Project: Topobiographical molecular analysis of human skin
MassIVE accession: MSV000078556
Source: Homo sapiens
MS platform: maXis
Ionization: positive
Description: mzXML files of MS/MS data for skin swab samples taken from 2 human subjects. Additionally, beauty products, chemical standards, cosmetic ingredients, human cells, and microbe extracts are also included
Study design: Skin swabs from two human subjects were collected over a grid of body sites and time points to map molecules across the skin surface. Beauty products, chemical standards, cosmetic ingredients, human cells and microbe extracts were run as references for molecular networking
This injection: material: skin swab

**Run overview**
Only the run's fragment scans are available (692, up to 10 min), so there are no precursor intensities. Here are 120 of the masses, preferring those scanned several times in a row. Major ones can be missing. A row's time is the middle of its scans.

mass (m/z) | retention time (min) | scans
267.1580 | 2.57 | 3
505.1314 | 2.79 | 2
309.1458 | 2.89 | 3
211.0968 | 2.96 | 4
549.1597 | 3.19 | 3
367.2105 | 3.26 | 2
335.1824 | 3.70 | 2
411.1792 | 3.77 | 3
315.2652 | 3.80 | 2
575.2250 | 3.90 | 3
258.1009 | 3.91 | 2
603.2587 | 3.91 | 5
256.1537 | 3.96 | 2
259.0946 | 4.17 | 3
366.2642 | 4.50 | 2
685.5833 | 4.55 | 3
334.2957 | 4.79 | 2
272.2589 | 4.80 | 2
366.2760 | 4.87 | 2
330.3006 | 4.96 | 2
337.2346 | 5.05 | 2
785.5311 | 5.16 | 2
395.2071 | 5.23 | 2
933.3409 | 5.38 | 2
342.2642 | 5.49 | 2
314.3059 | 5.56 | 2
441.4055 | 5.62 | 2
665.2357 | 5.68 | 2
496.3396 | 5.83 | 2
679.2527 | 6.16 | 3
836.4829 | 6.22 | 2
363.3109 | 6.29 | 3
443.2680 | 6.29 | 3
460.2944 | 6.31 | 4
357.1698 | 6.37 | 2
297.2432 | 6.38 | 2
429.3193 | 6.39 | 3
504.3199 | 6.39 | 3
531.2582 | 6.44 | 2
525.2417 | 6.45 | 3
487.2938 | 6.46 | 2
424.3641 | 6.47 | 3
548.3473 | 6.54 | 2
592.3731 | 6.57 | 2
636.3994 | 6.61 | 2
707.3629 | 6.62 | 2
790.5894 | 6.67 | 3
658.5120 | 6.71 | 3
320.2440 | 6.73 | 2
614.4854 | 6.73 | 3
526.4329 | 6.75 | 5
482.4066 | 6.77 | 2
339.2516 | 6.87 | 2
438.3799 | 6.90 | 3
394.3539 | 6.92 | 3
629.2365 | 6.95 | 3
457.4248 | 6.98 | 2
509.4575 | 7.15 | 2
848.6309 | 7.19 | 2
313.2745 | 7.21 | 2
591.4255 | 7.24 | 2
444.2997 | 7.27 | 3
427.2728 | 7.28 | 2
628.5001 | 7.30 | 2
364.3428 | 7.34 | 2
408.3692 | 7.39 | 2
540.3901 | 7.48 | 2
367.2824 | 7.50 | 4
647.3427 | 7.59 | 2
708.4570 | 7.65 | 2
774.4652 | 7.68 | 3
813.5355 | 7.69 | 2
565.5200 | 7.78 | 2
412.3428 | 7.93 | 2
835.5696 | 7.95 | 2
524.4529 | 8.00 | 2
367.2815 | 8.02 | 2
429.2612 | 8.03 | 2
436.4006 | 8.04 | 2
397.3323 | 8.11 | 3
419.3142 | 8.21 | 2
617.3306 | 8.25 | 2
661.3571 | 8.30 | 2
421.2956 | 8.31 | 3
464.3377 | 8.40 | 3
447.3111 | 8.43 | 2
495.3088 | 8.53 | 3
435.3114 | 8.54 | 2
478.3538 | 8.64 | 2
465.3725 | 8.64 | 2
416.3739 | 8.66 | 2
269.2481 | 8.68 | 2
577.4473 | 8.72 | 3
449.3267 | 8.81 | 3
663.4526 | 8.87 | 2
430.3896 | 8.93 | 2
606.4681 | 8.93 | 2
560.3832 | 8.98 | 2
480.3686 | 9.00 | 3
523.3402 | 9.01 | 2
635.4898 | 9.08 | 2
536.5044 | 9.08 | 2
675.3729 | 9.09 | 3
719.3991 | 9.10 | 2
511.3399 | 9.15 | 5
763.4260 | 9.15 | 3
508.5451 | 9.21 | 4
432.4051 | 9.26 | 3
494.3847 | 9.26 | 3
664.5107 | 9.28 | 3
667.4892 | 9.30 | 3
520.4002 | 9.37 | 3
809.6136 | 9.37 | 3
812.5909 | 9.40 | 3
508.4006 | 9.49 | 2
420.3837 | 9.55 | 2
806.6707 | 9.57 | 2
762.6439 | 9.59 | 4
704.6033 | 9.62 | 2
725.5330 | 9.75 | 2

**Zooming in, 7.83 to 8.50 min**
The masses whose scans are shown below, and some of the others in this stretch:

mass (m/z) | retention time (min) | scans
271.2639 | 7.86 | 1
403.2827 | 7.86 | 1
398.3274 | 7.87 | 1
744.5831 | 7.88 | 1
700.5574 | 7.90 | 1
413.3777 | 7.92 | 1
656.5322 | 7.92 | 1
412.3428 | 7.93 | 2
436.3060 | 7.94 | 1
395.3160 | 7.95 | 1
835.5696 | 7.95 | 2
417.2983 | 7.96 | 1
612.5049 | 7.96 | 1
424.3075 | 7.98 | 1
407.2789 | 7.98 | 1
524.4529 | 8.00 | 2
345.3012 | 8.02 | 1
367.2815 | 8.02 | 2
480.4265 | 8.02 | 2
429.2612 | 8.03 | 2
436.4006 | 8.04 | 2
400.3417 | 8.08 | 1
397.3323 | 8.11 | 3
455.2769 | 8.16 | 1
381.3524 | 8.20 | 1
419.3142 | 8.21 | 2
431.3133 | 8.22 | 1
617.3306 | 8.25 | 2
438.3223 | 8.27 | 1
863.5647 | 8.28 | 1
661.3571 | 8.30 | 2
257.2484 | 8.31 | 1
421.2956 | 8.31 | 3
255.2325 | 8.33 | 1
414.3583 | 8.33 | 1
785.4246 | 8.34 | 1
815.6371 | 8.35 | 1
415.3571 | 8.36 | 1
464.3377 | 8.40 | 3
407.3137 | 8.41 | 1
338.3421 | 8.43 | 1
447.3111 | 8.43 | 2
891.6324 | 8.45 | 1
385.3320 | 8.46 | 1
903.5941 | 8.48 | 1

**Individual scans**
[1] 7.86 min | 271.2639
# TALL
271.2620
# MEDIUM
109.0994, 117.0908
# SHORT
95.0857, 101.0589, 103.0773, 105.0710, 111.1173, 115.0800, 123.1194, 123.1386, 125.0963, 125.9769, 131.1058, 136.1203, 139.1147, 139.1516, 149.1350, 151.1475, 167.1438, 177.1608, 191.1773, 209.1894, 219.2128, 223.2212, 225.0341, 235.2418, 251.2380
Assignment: Best ion formula, uncertain: C17H35O2+.

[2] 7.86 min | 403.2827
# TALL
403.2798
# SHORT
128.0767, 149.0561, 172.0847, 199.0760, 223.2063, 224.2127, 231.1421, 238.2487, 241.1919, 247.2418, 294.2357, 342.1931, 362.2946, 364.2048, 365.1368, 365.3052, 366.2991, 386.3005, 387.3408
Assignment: Best ion formula, uncertain: C23H40NaO4+. This ion alone may not settle the call.

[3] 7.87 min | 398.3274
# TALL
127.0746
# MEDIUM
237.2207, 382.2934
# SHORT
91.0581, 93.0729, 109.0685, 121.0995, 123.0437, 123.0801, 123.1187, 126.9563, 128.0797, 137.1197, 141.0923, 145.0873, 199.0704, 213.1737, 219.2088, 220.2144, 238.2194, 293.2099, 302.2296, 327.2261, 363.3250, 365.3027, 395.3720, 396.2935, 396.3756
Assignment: Best ion formula, uncertain: C23H44NO4+. (p = 0.80).
Assigned peaks:
- m/z 382.2934 C22H40NO4+ loss of CH4
- m/z 302.2296 C16H32NO4+ loss of C7H12
- m/z 237.2207 C16H29O+ loss of C7H15NO3
- m/z 219.2088 C16H27+ loss of C7H17NO4
- m/z 127.0746 C7H11O2+
- m/z 123.0801 C8H11O+
- m/z 123.0437 C7H7O2+
- m/z 121.0995 C9H13+

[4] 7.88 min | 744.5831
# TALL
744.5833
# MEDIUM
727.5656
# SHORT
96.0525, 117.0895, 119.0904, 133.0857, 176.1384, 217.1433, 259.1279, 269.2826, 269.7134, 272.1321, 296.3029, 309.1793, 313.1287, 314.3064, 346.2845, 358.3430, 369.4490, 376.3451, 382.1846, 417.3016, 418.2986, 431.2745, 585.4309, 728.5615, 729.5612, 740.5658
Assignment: Composition C38H82NO12+; not identified further. This scan alone may not settle the call.

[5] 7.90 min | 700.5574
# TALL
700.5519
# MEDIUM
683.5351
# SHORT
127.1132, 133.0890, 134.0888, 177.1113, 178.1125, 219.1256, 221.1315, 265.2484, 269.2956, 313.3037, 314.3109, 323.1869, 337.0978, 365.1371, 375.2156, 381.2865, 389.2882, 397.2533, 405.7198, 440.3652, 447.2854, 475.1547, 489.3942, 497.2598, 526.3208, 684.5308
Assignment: Best ion formula, uncertain: C36H78NO11+. This scan alone may not settle the call.

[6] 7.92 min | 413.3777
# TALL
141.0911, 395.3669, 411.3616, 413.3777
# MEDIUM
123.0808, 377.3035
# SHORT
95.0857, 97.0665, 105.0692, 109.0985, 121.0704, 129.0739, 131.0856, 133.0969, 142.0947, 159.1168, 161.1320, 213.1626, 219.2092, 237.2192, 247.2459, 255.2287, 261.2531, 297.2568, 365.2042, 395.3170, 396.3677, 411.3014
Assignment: Best ion formula, uncertain: C29H49O+. This scan alone may not settle the call.

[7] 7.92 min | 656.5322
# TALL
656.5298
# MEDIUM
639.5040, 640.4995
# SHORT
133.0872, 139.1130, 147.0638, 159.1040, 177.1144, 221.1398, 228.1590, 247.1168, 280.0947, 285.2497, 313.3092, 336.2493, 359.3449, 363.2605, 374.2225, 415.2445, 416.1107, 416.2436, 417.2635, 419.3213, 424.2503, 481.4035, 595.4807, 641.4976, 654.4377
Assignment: Best ion formula, uncertain: C34H74NO10+. This scan alone may not settle the call. (p = 0.75).
Assigned peaks:
- m/z 656.5298 C34H74NO10+ precursor
- m/z 640.4995 C33H70NO10+ loss of CH4
- m/z 639.5040 C34H71O10+ loss of NH3
- m/z 595.4807 C32H67O9+ loss of C2H7NO
- m/z 416.2436 C17H38NO10+
- m/z 336.2493 C20H34NO3+
- m/z 313.3092 C20H41O2+
- m/z 247.1168 C11H19O6+
- m/z 228.1590 C12H22NO3+
- m/z 147.0638 C6H11O4+

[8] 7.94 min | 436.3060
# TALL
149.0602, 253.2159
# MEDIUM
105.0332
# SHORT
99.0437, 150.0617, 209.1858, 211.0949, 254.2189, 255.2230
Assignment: Ion C25H42NO5+, likely [M+NH4]+ of C25H38O5; structure open. (p = 0.89). Likely class: Benzene and substituted derivatives.
Candidates for C25H38O5 [M+NH4]+, with the chance of each:
- 12% CCCCC=CCCCCCCCC(=O)OCCOCCOC(=O)c1ccccc1 (in silico)
- 88% none of these
Assigned peaks:
- m/z 253.2159 C16H29O2+ loss of C9H13NO3
- m/z 211.0949 C11H15O4+
- m/z 149.0602 C9H9O2+
- m/z 105.0332 C7H5O+

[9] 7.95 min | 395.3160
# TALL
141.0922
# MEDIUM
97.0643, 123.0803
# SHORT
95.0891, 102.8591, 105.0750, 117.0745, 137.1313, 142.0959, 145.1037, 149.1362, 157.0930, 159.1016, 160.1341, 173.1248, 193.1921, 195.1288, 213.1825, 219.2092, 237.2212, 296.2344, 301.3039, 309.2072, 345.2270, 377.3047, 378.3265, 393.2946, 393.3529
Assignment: Best ion formula, uncertain: C24H43O4+.

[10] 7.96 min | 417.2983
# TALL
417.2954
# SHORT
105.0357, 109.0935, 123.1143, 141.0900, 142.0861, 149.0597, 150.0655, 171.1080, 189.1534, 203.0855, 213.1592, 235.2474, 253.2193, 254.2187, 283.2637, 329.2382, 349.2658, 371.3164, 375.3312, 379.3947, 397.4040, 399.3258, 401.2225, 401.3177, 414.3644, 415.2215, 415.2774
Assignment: Best ion formula, uncertain: C24H42NaO4+. This ion alone may not settle the call.

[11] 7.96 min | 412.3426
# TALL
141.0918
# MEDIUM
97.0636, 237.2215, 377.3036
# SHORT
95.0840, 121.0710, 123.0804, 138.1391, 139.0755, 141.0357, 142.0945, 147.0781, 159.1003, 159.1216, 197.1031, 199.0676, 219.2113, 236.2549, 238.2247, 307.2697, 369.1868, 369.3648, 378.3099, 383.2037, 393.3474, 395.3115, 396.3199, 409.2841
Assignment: Best ion formula, uncertain: C24H46NO4+. This scan alone may not settle the call. (p = 0.78).
Assigned peaks:
- m/z 395.3115 C24H43O4+ loss of NH3
- m/z 377.3036 C24H41O3+ loss of H2O + NH3
- m/z 237.2215 C16H29O+ loss of C8H17NO3
- m/z 219.2113 C16H27+ loss of C8H19NO4
- m/z 159.1003 C8H15O3+
- m/z 147.0781 C10H11O+
- m/z 141.0918 C8H13O2+
- m/z 139.0755 C8H11O2+
- m/z 123.0804 C8H11O+
- m/z 97.0636 C6H9O+
- m/z 95.0840 C7H11+

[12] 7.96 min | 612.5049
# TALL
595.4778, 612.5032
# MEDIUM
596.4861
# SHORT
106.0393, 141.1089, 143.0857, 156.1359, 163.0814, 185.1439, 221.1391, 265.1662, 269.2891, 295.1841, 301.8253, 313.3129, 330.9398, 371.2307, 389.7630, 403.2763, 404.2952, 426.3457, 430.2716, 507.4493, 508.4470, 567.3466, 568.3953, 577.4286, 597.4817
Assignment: Best ion formula, uncertain: C32H70NO9+. This scan alone may not settle the call.

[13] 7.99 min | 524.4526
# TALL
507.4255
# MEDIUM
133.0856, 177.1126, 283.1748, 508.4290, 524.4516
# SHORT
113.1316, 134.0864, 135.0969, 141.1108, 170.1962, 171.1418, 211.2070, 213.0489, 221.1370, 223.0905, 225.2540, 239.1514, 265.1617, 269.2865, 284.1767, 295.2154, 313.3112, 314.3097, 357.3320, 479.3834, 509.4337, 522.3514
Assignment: Ion C28H62NO7+, likely [M+NH4]+ of C28H58O7; structure open. (p = 0.93). Likely class: Organooxygen compounds. This scan alone may not settle the call.
Candidates for C28H58O7 [M+NH4]+, with the chance of each:
- 47% CCCCCCCCCCCCCCCCOCCOCCOCCOCCOCCOCCO
- 53% none of these
Assigned peaks:
- m/z 524.4516 C28H62NO7+ precursor
- m/z 507.4255 C28H59O7+ loss of NH3
- m/z 283.1748 C12H27O7+
- m/z 265.1617 C12H25O6+
- m/z 225.2540 C16H33+
- m/z 113.1316 C8H17+

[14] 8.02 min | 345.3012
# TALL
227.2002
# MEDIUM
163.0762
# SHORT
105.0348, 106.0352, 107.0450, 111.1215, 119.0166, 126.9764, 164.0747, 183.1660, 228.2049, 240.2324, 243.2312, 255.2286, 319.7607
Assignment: Best ion formula, uncertain: C20H41O4+. This ion alone may not settle the call. (p = 0.56).
Assigned peaks:
- m/z 255.2286 C16H31O2+ loss of C4H10O2
- m/z 243.2312 C15H31O2+ loss of C5H10O2
- m/z 227.2002 C14H27O2+ loss of C6H14O2

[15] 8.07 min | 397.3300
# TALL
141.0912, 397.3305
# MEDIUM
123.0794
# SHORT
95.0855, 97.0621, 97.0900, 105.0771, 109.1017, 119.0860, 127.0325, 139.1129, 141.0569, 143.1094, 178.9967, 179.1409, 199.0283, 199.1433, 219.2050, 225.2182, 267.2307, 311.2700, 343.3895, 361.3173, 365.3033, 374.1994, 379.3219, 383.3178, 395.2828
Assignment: Composition C24H45O4+; not identified further. (p = 0.91).
Assigned peaks:
- m/z 397.3305 C24H45O4+ precursor
- m/z 383.3178 C23H43O4+ loss of CH2
- m/z 379.3219 C24H43O3+ loss of H2O
- m/z 365.3033 C23H41O3+ loss of CH4O
- m/z 311.2700 C23H35+
- m/z 267.2307 C17H31O2+ loss of C7H14O2
- m/z 225.2182 C15H29O+ loss of C9H16O3
- m/z 179.1409 C12H19O+
- m/z 141.0912 C8H13O2+
- m/z 139.1129 C9H15O+
- m/z 123.0794 C8H11O+
- m/z 119.0860 C9H11+
- m/z 109.1017 C8H13+
- m/z 95.0855 C7H11+

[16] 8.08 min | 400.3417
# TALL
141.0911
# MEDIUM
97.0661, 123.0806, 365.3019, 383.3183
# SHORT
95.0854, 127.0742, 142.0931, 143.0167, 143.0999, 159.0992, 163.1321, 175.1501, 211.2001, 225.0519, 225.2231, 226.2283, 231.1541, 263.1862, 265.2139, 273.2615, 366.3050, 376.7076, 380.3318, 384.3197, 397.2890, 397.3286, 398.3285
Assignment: Composition C23H46NO4+; not identified further. (p = 0.97).
Assigned peaks:
- m/z 365.3019 C23H41O3+ loss of H2O + NH3
- m/z 159.0992 C8H15O3+
- m/z 141.0911 C8H13O2+
- m/z 127.0742 C7H11O2+
- m/z 123.0806 C8H11O+
- m/z 97.0661 C6H9O+
- m/z 95.0854 C7H11+

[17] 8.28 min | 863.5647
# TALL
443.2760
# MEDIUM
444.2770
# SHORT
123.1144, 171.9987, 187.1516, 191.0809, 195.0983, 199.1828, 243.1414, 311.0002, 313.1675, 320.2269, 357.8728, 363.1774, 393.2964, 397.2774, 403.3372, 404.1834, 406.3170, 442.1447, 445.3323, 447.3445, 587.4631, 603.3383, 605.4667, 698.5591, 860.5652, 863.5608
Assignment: Ion C50H80NaO10+, likely [2M+Na]+ of C25H40O5; structure open. This ion alone may not settle the call. (p = 0.86).
Assigned peaks:
- m/z 863.5608 C50H80NaO10+ precursor
- m/z 445.3323 C28H45O4+
- m/z 397.2774 C19H41O8+

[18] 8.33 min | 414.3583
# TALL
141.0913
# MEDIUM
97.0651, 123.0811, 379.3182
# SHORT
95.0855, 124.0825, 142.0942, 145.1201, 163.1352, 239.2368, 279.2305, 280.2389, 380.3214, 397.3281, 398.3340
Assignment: Ion C24H48NO4+, likely [M+NH4]+ of C24H44O4; structure open. (p = 0.98).
Assigned peaks:
- m/z 397.3281 C24H45O4+ loss of NH3
- m/z 379.3182 C24H43O3+ loss of H2O + NH3
- m/z 239.2368 C16H31O+ loss of C8H17NO3
- m/z 141.0913 C8H13O2+
- m/z 123.0811 C8H11O+
- m/z 97.0651 C6H9O+
- m/z 95.0855 C7H11+

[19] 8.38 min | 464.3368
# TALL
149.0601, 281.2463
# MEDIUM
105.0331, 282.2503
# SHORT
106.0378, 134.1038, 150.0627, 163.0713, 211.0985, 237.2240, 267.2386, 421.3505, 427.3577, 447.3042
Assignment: Ion C27H46NO5+, likely [M+NH4]+ of C27H42O5; structure open. (p = 0.93). Likely class: Benzene and substituted derivatives.
Candidates for C27H42O5 [M+NH4]+, with the chance of each:
- 22% CCCCCCC=CCCCCCCCC(=O)OCCOCCOC(=O)c1ccccc1 (in silico)
- 78% none of these
Assigned peaks:
- m/z 447.3042 C27H43O5+ loss of NH3
- m/z 281.2463 C18H33O2+ loss of C9H13NO3
- m/z 149.0601 C9H9O2+
- m/z 105.0331 C7H5O+

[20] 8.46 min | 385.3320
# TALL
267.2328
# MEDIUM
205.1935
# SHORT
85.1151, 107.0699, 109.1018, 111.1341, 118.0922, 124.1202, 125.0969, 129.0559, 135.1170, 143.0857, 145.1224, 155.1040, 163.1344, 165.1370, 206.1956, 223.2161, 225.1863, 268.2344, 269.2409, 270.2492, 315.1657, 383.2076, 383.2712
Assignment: Best ion formula, uncertain: C23H45O4+. This ion alone may not settle the call. (p = 0.76).
Assigned peaks:
- m/z 267.2328 C17H31O2+ loss of C6H14O2
- m/z 225.1863 C14H25O2+ loss of C9H20O2
- m/z 205.1935 C15H25+
- m/z 155.1040 C9H15O2+
- m/z 145.1224 C8H17O2+
- m/z 143.0857 C11H11+
- m/z 125.0969 C8H13O+
- m/z 109.1018 C8H13+
- m/z 107.0699 C4H11O3+

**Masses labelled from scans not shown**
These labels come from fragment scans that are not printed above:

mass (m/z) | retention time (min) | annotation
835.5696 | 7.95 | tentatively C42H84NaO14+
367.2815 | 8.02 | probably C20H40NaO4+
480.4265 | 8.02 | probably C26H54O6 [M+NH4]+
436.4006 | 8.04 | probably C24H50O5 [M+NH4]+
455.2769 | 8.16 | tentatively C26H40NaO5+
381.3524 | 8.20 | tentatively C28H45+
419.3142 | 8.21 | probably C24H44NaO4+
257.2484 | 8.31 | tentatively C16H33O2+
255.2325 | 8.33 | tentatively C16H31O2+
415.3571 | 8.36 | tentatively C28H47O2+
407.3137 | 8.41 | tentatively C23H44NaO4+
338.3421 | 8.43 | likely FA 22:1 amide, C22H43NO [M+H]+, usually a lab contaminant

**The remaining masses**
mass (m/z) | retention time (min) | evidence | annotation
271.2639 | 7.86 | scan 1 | tentatively C17H35O2+
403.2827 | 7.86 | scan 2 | tentatively C23H40NaO4+
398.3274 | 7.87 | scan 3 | tentatively C23H44NO4+
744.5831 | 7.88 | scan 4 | probably C38H82NO12+
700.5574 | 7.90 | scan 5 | tentatively C36H78NO11+
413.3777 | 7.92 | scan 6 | tentatively C29H49O+
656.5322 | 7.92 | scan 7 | tentatively C34H74NO10+
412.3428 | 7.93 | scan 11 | tentatively C24H46NO4+
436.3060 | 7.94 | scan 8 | probably C25H38O5 [M+NH4]+
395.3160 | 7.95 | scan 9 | tentatively C24H43O4+
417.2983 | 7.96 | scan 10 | tentatively C24H42NaO4+
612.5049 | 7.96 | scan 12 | tentatively C32H70NO9+
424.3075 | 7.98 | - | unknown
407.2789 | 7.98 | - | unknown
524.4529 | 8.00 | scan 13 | probably C28H58O7 [M+NH4]+
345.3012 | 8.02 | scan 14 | tentatively C20H41O4+
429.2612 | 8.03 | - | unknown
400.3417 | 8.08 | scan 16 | C23H46NO4+
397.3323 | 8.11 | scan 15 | C24H45O4+
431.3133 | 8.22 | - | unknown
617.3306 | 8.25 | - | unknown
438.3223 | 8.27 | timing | probably [M+NH4]+ of the molecule that gives 863.5647 (C25H40O5)
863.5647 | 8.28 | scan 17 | probably C25H40O5 [2M+Na]+
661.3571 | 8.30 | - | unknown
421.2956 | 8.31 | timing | probably [M+H]+ of the molecule that gives 863.5647 (C25H40O5)
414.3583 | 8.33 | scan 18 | probably C24H44O4 [M+NH4]+
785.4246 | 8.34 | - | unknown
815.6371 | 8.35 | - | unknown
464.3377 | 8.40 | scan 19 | probably C27H42O5 [M+NH4]+
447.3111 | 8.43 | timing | probably [M+H]+ of the molecule that gives 464.3377 (C27H42O5)
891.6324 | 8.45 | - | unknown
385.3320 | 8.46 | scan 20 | tentatively C23H45O4+
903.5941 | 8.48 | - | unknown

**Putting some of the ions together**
- At 8.28 min, 3 masses probably come from one molecule, C25H40O5: 863.5647 [2M+Na]+, 421.2956 [M+H]+ and 438.3223 [M+NH4]+.
- At 8.40 min, 2 masses probably come from one molecule, C27H42O5: 464.3377 [M+NH4]+ and 447.3111 [M+H]+.